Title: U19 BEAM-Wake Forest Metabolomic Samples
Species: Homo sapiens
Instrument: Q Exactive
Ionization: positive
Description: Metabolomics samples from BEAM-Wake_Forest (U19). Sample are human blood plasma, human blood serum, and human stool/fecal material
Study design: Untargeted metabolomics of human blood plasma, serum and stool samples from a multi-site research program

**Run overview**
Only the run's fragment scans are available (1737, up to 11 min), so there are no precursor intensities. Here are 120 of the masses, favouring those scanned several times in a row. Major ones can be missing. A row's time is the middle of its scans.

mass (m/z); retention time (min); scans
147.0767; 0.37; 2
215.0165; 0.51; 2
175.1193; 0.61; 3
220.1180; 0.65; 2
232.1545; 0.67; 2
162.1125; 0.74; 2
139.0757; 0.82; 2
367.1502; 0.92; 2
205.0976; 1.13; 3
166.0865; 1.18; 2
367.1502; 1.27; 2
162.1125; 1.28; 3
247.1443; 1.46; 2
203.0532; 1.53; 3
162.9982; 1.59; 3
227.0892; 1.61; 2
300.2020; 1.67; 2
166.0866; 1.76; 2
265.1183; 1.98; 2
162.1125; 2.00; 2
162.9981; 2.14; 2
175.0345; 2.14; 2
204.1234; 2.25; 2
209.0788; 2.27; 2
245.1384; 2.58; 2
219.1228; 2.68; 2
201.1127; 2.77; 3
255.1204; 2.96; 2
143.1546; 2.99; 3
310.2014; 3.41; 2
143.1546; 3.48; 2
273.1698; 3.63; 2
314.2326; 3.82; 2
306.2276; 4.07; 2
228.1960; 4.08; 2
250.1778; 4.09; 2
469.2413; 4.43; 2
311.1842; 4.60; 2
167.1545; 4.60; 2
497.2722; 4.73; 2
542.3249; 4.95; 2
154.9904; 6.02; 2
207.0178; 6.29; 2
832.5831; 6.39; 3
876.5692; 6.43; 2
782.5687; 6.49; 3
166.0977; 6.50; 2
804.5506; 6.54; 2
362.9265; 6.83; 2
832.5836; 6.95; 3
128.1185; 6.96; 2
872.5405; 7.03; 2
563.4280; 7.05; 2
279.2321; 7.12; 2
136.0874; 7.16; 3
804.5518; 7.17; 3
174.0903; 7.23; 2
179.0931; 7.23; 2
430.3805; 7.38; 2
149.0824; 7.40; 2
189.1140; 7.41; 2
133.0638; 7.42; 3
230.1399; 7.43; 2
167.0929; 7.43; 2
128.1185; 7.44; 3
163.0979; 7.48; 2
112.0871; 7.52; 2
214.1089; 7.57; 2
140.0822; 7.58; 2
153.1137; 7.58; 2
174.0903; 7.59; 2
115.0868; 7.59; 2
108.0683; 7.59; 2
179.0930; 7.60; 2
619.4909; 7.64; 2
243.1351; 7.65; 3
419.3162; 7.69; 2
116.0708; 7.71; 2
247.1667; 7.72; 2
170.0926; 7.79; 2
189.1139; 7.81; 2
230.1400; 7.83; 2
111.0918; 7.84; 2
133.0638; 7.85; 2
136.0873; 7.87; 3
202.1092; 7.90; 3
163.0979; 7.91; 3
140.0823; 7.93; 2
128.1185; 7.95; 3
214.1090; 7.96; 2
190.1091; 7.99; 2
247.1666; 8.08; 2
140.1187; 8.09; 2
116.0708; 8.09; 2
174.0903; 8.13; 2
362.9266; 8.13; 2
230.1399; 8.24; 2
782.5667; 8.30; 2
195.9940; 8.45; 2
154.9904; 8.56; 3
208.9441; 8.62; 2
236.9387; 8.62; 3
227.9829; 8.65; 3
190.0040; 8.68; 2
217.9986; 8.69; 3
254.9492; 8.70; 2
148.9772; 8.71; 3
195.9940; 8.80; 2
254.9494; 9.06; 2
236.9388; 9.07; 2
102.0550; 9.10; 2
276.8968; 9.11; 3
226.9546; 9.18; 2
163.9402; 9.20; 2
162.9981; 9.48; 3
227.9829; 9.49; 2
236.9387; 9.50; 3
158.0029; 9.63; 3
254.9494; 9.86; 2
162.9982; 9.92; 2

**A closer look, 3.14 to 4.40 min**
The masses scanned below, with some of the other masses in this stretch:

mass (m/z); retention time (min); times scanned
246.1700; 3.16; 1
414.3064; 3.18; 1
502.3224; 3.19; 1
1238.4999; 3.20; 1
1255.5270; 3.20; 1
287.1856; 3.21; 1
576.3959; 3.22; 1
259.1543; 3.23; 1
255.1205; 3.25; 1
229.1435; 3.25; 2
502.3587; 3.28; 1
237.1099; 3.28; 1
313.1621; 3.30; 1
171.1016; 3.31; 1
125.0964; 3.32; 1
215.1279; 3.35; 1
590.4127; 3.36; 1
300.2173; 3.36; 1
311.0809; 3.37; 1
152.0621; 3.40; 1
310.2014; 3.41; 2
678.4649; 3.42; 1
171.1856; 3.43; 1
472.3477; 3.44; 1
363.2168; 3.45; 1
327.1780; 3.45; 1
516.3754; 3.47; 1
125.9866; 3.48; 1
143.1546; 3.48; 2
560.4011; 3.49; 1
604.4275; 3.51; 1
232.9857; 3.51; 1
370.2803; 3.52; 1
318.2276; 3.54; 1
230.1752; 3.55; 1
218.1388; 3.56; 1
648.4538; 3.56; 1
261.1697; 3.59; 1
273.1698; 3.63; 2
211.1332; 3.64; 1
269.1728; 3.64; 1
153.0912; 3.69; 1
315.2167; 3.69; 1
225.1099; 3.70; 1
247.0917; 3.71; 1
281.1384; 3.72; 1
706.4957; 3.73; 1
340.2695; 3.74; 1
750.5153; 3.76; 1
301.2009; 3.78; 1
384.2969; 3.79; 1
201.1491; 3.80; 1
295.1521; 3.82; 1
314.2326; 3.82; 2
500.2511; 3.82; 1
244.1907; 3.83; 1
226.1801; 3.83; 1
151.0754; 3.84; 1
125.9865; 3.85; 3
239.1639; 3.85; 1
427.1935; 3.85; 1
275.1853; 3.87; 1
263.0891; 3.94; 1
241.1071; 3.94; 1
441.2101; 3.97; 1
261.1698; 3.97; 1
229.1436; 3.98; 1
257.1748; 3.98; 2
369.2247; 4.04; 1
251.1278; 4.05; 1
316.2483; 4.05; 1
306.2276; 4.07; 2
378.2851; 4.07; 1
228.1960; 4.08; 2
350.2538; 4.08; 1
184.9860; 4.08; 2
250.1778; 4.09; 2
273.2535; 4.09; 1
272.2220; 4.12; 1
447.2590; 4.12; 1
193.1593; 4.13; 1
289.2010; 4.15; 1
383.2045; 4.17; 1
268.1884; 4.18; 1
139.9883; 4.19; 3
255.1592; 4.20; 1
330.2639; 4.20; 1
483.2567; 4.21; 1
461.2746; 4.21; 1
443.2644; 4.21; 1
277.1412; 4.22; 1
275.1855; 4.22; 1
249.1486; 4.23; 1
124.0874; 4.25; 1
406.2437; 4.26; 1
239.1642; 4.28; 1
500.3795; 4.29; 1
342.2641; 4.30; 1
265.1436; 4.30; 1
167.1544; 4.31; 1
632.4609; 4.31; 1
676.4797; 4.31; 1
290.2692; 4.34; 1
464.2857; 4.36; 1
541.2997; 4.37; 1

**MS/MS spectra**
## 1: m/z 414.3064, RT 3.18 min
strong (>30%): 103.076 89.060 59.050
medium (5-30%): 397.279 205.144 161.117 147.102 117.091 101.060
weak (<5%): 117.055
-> C19H44NO8+; most likely C19H40O8 as [M+NH4]+. No structure assigned. (p = 0.96). Likely class: Organooxygen compounds.
Structure candidates for C19H40O8 [M+NH4]+, most likely first:
  CC(CO)OCC(C)OCC(C)OCC(C)OCC(C)OCCOCCO (in silico), p=0.08
  CC(O)COC(C)COC(C)COC(C)COC(C)COCCOCCO (in silico), p=0.03
  other, p=0.89
Peaks:
  397.279 C19H41O8+
  205.144 C10H21O4+
  161.117 C8H17O3+
  147.102 C7H15O3+
  117.091 C6H13O2+
  117.055 C5H9O3+
  103.076 C5H11O2+
  101.060 C5H9O2+
  89.060 C4H9O2+
  59.050 C3H7O+

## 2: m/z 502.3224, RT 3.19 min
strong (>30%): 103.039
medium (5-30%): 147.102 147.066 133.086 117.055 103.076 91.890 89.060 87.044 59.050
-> C22H48NO11+; most likely C22H44O11 as [M+NH4]+. No structure assigned. (p = 0.98). Likely class: Carboxylic acids and derivatives.
Structure candidates for C22H44O11 [M+NH4]+, most likely first:
  CC(C)(C)OC(=O)COCCOCCOCCOCCOCCOCCOCCOCCO, p=0.17
  COCCOCCOCCOCCOCCOCCOCCOCCOCC(=O)OC(C)C (in silico), p=0.04
  other, p=0.79
Peaks:
  147.102 C7H15O3+
  147.066 C6H11O4+
  133.086 C6H13O3+
  117.055 C5H9O3+
  103.076 C5H11O2+
  103.039 C4H7O3+
  89.060 C4H9O2+
  87.044 C4H7O2+
  59.050 C3H7O+

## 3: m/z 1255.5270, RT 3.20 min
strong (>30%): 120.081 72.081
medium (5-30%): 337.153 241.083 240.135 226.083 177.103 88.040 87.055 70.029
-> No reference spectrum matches. No confident formula. By mass alone: 120.081 C8H10N+, 88.040 C3H6NO2+, 87.055 C3H7N2O+, 72.081 C4H10N+, 70.029 C3H4NO+. Possible markers: 120.081 (phenylalanine immonium).

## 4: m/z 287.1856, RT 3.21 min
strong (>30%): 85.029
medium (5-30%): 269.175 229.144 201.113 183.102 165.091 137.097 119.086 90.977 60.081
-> C15H27O5+; most likely C15H26O5 as [M+H]+. No structure assigned. (p = 0.79).
Peaks:
  269.175 C15H25O4+
  229.144 C12H21O4+
  201.113 C10H17O4+
  183.102 C10H15O3+
  137.097 C9H13O+
  119.086 C9H11+
  85.029 C4H5O2+

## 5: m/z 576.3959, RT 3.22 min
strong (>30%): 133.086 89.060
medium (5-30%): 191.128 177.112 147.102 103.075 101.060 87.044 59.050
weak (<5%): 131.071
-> C26H58NO12+; most likely C26H54O12 as [M+NH4]+. No structure assigned. (p = 0.98). Likely class: Organooxygen compounds.
Structure candidates for C26H54O12 [M+NH4]+, most likely first:
  COCCOCCOCCOCCOCCOCCOCCOCCOCCOCCOCCOC(C)C, p=0.21
  CCCOCCOCCOCCOCCOCCOCCOCCOCCOCCOCCOCCOC, p=0.09
  CCCOCCOCCOCCOCC(COCCOCCOCCOC)OCCOCCOCCOC, p=0.04
  other, p=0.66
Peaks:
  191.128 C9H19O4+
  177.112 C8H17O4+
  147.102 C7H15O3+
  133.086 C6H13O3+
  103.075 C5H11O2+
  101.060 C5H9O2+
  89.060 C4H9O2+
  87.044 C4H7O2+
  59.050 C3H7O+

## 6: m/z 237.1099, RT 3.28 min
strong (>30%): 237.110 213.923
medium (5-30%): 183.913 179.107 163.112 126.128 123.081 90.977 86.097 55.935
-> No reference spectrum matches. No confident formula. By mass alone: 123.081 C8H11O+, 86.097 C5H12N+. Possible markers: 86.097 (leucine or isoleucine immonium).

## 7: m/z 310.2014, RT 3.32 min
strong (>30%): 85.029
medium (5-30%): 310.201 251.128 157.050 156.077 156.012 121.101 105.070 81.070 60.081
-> Fragments are those of a acylcarnitine. Mass fits CAR 10:3, C17H27NO4, as [M+H]+. Double-bond position and branching are not determined.
Peaks:
  310.201 precursor
  251.128 C14H19O4+
  157.050 C7H9O4+
  121.101 C9H13+
  105.070 C8H9+
  85.029 C4H5O2+
  81.070 C6H9+
  60.081 C3H10N+

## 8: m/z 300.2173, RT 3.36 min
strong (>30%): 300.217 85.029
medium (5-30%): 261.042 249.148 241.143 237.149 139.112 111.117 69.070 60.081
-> Level 3: CAR 9:1 | C16H29NO4 | [M+H]+.
Peaks:
  300.217 precursor
  241.143 C13H21O4+
  237.149 C14H21O3+
  139.112 C9H15O+
  111.117 C8H15+
  85.029 C4H5O2+
  69.070 C5H9+
  60.081 C3H10N+

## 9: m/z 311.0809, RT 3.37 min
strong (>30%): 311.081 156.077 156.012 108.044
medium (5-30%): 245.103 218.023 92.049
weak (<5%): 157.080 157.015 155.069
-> Putatively Sulfadimethoxine (C12H14N4O4S, [M+H]+): c1(OC)nc(NS(=O)(=O)c2ccc(N)cc2)cc(OC)n1 The spectrum does not separate it from Sulfadoxine (COc1ncnc(NS(=O)(=O)c2ccc(N)cc2)c1OC). (Benzenoids > Benzene and substituted derivatives).
Peaks:
  311.081 precursor
  245.103 C12H13N4O2+
  218.023 C6H8N3O4S+
  156.077 C6H10N3O2+
  156.012 C6H6NO2S+
  108.044 C6H6NO+
  92.049 C6H6N+

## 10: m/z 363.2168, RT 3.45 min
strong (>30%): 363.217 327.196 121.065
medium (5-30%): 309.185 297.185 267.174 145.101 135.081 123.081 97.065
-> C21H30O5, seen as [M+H]+. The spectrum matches Hydrocortisone, CC12CCC(=O)C=C1CCC1C2C(O)CC2(C)C1CCC2(O)C(=O)CO (MSI level 2). (Lipids and lipid-like molecules > Steroids and steroid derivatives).
Peaks:
  363.217 precursor
  327.196 C21H27O3+
  309.185 C21H25O2+
  297.185 C20H25O2+
  267.174 C19H23O+
  145.101 C11H13+
  135.081 C9H11O+
  123.081 C8H11O+
  121.065 C8H9O+
  97.065 C6H9O+

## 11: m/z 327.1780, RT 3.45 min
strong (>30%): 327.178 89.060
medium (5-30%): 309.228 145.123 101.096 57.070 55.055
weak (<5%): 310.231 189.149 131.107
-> Ion formula probably C15H28NaO6+. A better scan would help confirm this. (p = 0.82).
Peaks:
  327.178 precursor
  189.149 C10H21O3+
  145.123 C8H17O2+
  131.107 C7H15O2+
  101.096 C6H13O+
  89.060 C4H9O2+
  57.070 C4H9+
  55.055 C4H7+

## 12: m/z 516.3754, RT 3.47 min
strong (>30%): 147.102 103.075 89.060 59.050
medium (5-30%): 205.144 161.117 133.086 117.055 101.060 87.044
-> C24H54NO10+; most likely C24H50O10 as [M+NH4]+. No structure assigned. A better scan would help confirm this. (p = 0.71).
Peaks:
  205.144 C10H21O4+
  161.117 C8H17O3+
  147.102 C7H15O3+
  133.086 C6H13O3+
  117.055 C5H9O3+
  103.075 C5H11O2+
  101.060 C5H9O2+
  89.060 C4H9O2+
  87.044 C4H7O2+
  59.050 C3H7O+

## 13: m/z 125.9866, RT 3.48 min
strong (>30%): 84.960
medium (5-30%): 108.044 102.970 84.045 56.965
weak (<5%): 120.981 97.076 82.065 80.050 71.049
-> Probably not a sample metabolite as such: calcium adduct ion, CaC3H4NO2+. (p = 0.65)

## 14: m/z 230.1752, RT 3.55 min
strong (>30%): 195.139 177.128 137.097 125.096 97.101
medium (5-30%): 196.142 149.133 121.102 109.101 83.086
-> Ion formula C12H24NO3+; adduct and structure open. (p = 1.00).
Peaks:
  195.139 C12H19O2+
  177.128 C12H17O+
  149.133 C11H17+
  137.097 C9H13O+
  125.096 C8H13O+
  121.102 C9H13+
  109.101 C8H13+
  97.101 C7H13+
  83.086 C6H11+

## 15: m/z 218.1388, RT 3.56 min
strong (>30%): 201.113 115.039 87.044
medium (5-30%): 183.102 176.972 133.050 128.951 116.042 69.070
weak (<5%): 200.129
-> Ion formula C10H20NO4+; adduct and structure open. (p = 1.00).
Peaks:
  201.113 C10H17O4+
  200.129 C10H18NO3+
  183.102 C10H15O3+
  133.050 C5H9O4+
  115.039 C5H7O3+
  87.044 C4H7O2+
  69.070 C5H9+

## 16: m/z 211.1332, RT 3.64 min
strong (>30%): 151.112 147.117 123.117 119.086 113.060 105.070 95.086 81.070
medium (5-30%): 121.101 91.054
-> Ion formula C12H19O3+; adduct and structure open. (p = 1.00).
Peaks:
  151.112 C10H15O+
  147.117 C11H15+
  123.117 C9H15+
  121.101 C9H13+
  119.086 C9H11+
  113.060 C6H9O2+
  105.070 C8H9+
  95.086 C7H11+
  91.054 C7H7+
  81.070 C6H9+

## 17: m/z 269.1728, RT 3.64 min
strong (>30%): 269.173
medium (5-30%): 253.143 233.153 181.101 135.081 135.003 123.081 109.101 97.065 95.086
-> Ion formula C13H26NaO4+; adduct and structure open. Another ion of the same compound would help confirm this.

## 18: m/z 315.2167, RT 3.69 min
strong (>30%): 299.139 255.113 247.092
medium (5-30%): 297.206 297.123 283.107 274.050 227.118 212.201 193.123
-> Ion formula probably C17H31O5+. This spectrum alone may not be enough to confirm it. Much of the strong signal is not assigned to this ion.

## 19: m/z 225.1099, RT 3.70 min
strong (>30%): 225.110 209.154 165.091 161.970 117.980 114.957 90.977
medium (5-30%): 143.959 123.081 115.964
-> Ion formula C10H18NaO4+; adduct and structure open. Another ion of the same compound would help confirm this. Much of the strong signal is not assigned to this ion.

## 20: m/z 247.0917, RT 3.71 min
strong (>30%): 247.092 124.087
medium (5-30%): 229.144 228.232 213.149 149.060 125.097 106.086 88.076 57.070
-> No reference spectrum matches. No confident formula. By mass alone: 124.087 C6H10N3+, 106.086 C4H12NO2+, 88.076 C4H10NO+, 57.070 C4H9+.

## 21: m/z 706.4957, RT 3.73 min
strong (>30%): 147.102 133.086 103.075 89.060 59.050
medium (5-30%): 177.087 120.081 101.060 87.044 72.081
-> Ion formula probably C33H72NO14+. (p = 0.53).
Peaks:
  147.102 C7H15O3+
  133.086 C6H13O3+
  103.075 C5H11O2+
  101.060 C5H9O2+
  89.060 C4H9O2+
  87.044 C4H7O2+
  59.050 C3H7O+

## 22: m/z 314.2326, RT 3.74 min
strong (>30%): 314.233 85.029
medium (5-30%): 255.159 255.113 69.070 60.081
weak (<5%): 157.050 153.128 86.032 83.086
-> Lipid: CAR 10:1 (C17H31NO4, [M+H]+).
Peaks:
  314.233 precursor
  255.159 C14H23O4+
  85.029 C4H5O2+
  69.070 C5H9+
  60.081 C3H10N+

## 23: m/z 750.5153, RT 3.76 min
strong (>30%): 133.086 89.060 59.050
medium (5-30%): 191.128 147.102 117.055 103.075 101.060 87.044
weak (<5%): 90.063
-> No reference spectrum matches. Candidate ion formulas, none certain: C42H72NO10+ 0.80. If right, neutral C42H71NO10, [M+H]+. If C42H72NO10+: peaks explained: 191.128 C9H19O4+, 147.102 C7H15O3+, 117.055 C5H9O3+, 103.075 C5H11O2+, 101.060 C5H9O2+, 87.044 C4H7O2+, 59.050 C3H7O+.

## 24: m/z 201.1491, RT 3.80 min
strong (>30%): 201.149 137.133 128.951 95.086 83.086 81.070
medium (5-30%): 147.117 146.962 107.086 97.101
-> C11H21O3+; most likely C11H20O3 as [M+H]+. No structure assigned. (p = 0.93).
Structure candidates for C11H20O3 [M+H]+, most likely first:
  9-acetyl pelargonic acid, CC(=O)CCCCCCCCC(=O)O, p=0.10
  other, p=0.90
Peaks:
  201.149 precursor
  147.117 C11H15+
  137.133 C10H17+
  107.086 C8H11+
  97.101 C7H13+
  95.086 C7H11+
  83.086 C6H11+
  81.070 C6H9+

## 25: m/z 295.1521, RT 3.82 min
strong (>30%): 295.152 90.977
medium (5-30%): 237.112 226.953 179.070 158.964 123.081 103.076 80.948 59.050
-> Ion formula probably C14H24NaO5+. Another ion of the same compound would help confirm this.

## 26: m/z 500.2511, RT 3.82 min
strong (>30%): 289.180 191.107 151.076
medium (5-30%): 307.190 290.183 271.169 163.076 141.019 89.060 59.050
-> Ion formula probably C24H38NO10+. A better scan would help confirm this. (p = 0.66).
Peaks:
  307.190 C18H27O4+
  289.180 C18H25O3+
  271.169 C18H23O2+
  191.107 C12H15O2+
  163.076 C10H11O2+
  151.076 C9H11O2+
  141.019 C6H5O4+
  89.060 C4H9O2+
  59.050 C3H7O+

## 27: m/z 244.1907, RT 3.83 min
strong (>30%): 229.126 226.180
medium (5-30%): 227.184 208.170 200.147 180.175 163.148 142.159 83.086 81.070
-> C13H26NO3+; most likely C13H25NO3 as [M+H]+. No structure assigned. (p = 0.94). Likely class: Fatty Acyls.
Structure candidates for C13H25NO3 [M+H]+, most likely first:
  13-amino-13-oxotridecanoic acid, NC(=O)CCCCCCCCCCCC(=O)O (in silico), p=0.21
  other, p=0.79
Peaks:
  226.180 C13H24NO2+
  208.170 C13H22NO+
  180.175 C12H22N+
  163.148 C12H19+
  142.159 C9H20N+
  83.086 C6H11+
  81.070 C6H9+

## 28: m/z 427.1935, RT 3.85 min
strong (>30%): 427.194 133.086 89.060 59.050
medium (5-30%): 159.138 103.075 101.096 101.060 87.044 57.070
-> C19H32NaO9+; most likely C19H32O9 as [M+Na]+. No structure assigned. Another ion of the same compound would help confirm this. (p = 0.85).
Peaks:
  427.194 precursor
  159.138 C9H19O2+
  133.086 C6H13O3+
  103.075 C5H11O2+
  101.096 C6H13O+
  101.060 C5H9O2+
  89.060 C4H9O2+
  87.044 C4H7O2+
  59.050 C3H7O+
  57.070 C4H9+

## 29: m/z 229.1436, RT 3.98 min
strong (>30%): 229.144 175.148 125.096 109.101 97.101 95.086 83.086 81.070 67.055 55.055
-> Ion formula C12H21O4+; adduct and structure open. (p = 0.98).
Structure candidates for C12H20O4 [M+H]+, most likely first:
  2-methyl-1,4-dioxacyclotridecane-5,13-dione, CC1COC(=O)CCCCCCCC(=O)O1, p=0.11
  1,5-dioxacyclotetradecane-6,14-dione, O=C1CCCCCCCC(=O)OCCCO1, p=0.11
  other, p=0.78
Peaks:
  229.144 precursor
  125.096 C8H13O+
  109.101 C8H13+
  97.101 C7H13+
  95.086 C7H11+
  83.086 C6H11+
  81.070 C6H9+
  67.055 C5H7+
  55.055 C4H7+

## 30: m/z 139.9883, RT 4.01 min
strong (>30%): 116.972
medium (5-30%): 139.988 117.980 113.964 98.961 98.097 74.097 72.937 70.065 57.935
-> Reads as inorganic or metal-containing ion. (p = 0.80)

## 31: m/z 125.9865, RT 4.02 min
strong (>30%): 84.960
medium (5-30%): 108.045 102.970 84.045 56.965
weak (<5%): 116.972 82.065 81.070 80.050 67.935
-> Probably not a sample metabolite as such: calcium adduct ion, CaC3H4NO2+. (p = 0.65)

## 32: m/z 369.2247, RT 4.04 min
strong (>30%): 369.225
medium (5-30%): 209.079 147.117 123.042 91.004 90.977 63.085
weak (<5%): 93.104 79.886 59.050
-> Ion formula probably C18H34NaO6+. Another ion of the same compound would help confirm this.

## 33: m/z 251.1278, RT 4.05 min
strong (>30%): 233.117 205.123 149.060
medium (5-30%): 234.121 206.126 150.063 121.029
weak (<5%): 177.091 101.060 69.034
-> C14H19O4+; most likely C14H18O4 as [M+H]+. No structure assigned. (p = 0.99). Likely class: Organooxygen compounds.
Structure candidates for C14H18O4 [M+H]+, most likely first:
  5-(4-ethoxyphenyl)-3-methyl-5-oxopentanoic acid, CCOc1ccc(C(=O)CC(C)CC(=O)O)cc1, p=0.22
  6-(4-ethoxyphenyl)-6-oxohexanoic acid, CCOc1ccc(C(=O)CCCCC(=O)O)cc1, p=0.17
  other, p=0.61
Peaks:
  233.117 C14H17O3+
  205.123 C13H17O2+
  149.060 C9H9O2+
  121.029 C7H5O2+

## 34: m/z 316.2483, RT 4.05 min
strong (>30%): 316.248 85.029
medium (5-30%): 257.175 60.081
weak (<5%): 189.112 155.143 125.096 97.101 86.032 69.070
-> CAR 10:0, C17H33NO4, [M+H]+ (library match). (acylcarnitine).
Peaks:
  316.248 precursor
  257.175 C14H25O4+
  155.143 C10H19O+
  85.029 C4H5O2+
  60.081 C3H10N+

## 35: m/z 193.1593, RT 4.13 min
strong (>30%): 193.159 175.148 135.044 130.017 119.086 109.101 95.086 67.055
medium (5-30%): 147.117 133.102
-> Ion formula C13H21O+; adduct and structure open. May be an in-source fragment. (p = 0.98).
Peaks:
  193.159 precursor
  175.148 C13H19+
  147.117 C11H15+
  133.102 C10H13+
  119.086 C9H11+
  109.101 C8H13+
  95.086 C7H11+
  67.055 C5H7+

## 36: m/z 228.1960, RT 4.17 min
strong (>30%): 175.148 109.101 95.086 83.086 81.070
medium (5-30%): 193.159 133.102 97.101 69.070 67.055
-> Ion formula C13H26NO2+; adduct and structure open. (p = 1.00). Likely class: Fatty Acyls.
Peaks:
  193.159 C13H21O+
  175.148 C13H19+
  133.102 C10H13+
  109.101 C8H13+
  97.101 C7H13+
  95.086 C7H11+
  83.086 C6H11+
  81.070 C6H9+
  69.070 C5H9+
  67.055 C5H7+

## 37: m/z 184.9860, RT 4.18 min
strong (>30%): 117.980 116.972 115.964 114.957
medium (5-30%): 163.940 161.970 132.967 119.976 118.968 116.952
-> Reads as inorganic or metal-containing ion. (p = 0.80)

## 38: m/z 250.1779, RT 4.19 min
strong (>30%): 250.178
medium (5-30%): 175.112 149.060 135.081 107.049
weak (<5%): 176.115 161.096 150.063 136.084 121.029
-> Ion formula C13H25NNaO2+; adduct and structure open. Another ion of the same compound would help confirm this.

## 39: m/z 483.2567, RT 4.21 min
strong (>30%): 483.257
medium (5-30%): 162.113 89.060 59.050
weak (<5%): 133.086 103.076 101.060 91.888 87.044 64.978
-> C23H40NaO9+; most likely C23H40O9 as [M+Na]+. No structure assigned. Another ion of the same compound would help confirm this. (p = 0.89).
Peaks:
  483.257 precursor
  133.086 C6H13O3+
  103.076 C5H11O2+
  101.060 C5H9O2+
  89.060 C4H9O2+
  87.044 C4H7O2+
  59.050 C3H7O+

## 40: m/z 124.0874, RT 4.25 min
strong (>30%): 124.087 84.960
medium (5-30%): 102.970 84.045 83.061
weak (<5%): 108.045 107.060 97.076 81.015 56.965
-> Ion formula probably C6H10N3+. This spectrum alone may not be enough to confirm it.

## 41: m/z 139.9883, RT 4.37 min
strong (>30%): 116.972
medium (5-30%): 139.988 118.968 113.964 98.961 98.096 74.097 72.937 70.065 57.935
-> Reads as inorganic or metal-containing ion. (p = 0.80)

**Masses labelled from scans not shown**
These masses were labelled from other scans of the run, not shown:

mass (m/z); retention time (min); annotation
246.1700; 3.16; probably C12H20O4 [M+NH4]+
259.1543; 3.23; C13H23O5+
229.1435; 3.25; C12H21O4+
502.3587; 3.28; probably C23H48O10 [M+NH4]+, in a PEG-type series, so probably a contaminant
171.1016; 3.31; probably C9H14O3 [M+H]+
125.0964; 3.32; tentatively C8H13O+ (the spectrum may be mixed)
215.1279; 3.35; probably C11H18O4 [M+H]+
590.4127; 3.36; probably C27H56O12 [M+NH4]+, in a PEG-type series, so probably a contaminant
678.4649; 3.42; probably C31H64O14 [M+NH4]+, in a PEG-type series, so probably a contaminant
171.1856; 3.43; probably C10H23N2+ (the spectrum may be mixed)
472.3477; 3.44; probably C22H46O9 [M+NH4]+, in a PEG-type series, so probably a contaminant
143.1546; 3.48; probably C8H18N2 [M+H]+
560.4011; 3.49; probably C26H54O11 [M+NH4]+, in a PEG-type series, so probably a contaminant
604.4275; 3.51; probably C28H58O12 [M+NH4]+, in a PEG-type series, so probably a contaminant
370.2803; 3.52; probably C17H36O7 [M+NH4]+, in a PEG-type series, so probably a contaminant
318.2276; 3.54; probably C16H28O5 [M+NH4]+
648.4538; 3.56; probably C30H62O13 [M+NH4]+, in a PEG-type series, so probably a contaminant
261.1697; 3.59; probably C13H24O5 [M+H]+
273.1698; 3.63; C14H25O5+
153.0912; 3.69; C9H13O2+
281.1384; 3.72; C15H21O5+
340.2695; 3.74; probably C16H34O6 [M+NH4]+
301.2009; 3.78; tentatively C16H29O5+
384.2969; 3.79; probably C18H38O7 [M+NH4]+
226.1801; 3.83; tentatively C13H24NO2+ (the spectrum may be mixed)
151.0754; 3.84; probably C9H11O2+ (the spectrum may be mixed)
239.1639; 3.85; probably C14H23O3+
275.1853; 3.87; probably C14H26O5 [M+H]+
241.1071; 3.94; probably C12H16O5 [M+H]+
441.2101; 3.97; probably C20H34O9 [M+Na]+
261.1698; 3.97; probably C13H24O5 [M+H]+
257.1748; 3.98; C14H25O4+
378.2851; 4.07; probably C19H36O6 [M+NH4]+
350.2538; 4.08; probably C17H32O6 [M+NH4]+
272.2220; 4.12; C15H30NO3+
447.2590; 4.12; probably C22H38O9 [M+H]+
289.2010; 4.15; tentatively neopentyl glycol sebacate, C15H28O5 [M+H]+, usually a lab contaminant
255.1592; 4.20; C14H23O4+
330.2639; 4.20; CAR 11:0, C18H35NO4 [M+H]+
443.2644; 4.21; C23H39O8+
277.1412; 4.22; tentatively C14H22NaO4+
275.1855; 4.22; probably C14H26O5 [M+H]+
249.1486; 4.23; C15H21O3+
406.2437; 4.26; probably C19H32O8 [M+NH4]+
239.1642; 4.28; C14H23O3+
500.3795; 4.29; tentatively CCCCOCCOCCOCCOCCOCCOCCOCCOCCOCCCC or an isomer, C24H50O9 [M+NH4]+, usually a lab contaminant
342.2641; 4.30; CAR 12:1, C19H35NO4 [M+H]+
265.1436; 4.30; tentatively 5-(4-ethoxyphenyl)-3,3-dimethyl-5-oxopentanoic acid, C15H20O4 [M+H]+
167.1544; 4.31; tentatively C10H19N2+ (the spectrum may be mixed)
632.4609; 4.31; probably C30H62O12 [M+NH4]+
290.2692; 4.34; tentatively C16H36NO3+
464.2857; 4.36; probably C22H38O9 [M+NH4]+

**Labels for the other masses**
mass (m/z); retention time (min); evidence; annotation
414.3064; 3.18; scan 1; probably C19H40O8 [M+NH4]+, in a PEG-type series, so probably a contaminant
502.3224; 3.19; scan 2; probably C22H44O11 [M+NH4]+
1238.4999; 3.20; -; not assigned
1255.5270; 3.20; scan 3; not assigned
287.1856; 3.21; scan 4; probably C15H26O5 [M+H]+
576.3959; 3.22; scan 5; probably C26H54O12 [M+NH4]+, in a PEG-type series, so probably a contaminant
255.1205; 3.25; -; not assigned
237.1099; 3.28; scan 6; not assigned
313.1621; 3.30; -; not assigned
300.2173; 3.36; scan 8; CAR 9:1, C16H29NO4 [M+H]+
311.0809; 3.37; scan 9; putatively Sulfadimethoxine or an isomer, C12H14N4O4S [M+H]+, often an added standard
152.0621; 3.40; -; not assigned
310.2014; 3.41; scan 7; CAR 10:3, C17H27NO4 [M+H]+
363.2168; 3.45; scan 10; putatively Hydrocortisone, C21H30O5 [M+H]+
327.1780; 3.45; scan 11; tentatively C15H28NaO6+
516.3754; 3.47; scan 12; probably C24H50O10 [M+NH4]+, in a PEG-type series, so probably a contaminant
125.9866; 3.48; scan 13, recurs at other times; probably a calcium adduct ion (perhaps background, or a peak's tail)
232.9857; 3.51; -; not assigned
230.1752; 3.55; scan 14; C12H24NO3+
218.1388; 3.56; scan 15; C10H20NO4+
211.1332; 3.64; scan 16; C12H19O3+
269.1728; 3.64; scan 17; probably C13H26NaO4+
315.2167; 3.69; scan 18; tentatively C17H31O5+ (the spectrum may be mixed)
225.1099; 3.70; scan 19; probably C10H18NaO4+ (the spectrum may be mixed)
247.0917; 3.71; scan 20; not assigned
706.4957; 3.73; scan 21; tentatively C33H72NO14+, in a PEG-type series, so probably a contaminant
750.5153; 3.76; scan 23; not assigned
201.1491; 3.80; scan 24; probably C11H20O3 [M+H]+
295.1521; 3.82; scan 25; tentatively C14H24NaO5+
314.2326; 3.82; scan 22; CAR 10:1, C17H31NO4 [M+H]+
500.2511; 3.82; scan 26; tentatively C24H38NO10+
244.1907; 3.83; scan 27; probably C13H25NO3 [M+H]+
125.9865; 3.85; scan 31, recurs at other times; probably a calcium adduct ion (perhaps background, or a peak's tail)
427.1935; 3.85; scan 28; probably C19H32O9 [M+Na]+
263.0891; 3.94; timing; probably [M+Na]+ of the molecule that gives 241.1071 (C12H16O5)
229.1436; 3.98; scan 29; C12H21O4+
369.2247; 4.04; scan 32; tentatively C18H34NaO6+
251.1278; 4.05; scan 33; probably C14H18O4 [M+H]+
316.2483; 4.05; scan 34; putatively CAR 10:0, C17H33NO4 [M+H]+
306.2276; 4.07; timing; probably [M+NH4]+ of the molecule that gives 289.2010 (tentatively neopentyl glycol sebacate), usually a lab contaminant
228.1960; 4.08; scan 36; C13H26NO2+
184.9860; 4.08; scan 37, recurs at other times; probably an inorganic or metal-containing ion (perhaps background, or a peak's tail)
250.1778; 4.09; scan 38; probably C13H25NNaO2+
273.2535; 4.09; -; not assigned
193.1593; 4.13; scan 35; C13H21O+
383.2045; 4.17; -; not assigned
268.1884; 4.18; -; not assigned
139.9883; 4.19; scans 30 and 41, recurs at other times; probably an inorganic or metal-containing ion (perhaps background, or a peak's tail)
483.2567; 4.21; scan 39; probably C23H40O9 [M+Na]+
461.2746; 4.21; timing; probably [M+H]+ of the molecule that gives 483.2567 (C23H40O9)
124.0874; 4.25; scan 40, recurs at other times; tentatively C6H10N3+ (perhaps background, or a peak's tail)
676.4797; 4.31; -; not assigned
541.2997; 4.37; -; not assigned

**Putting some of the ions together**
- At 3.94 min, 2 masses probably come from one molecule, C12H16O5: 241.1071 [M+H]+ and 263.0891 [M+Na]+.
- At 4.15 min, 2 masses probably come from one molecule, tentatively neopentyl glycol sebacate (C15H28O5), usually a lab contaminant: 289.2010 [M+H]+ and 306.2276 [M+NH4]+.
- At 4.21 min, 2 masses probably come from one molecule, C23H40O9: 483.2567 [M+Na]+ and 461.2746 [M+H]+.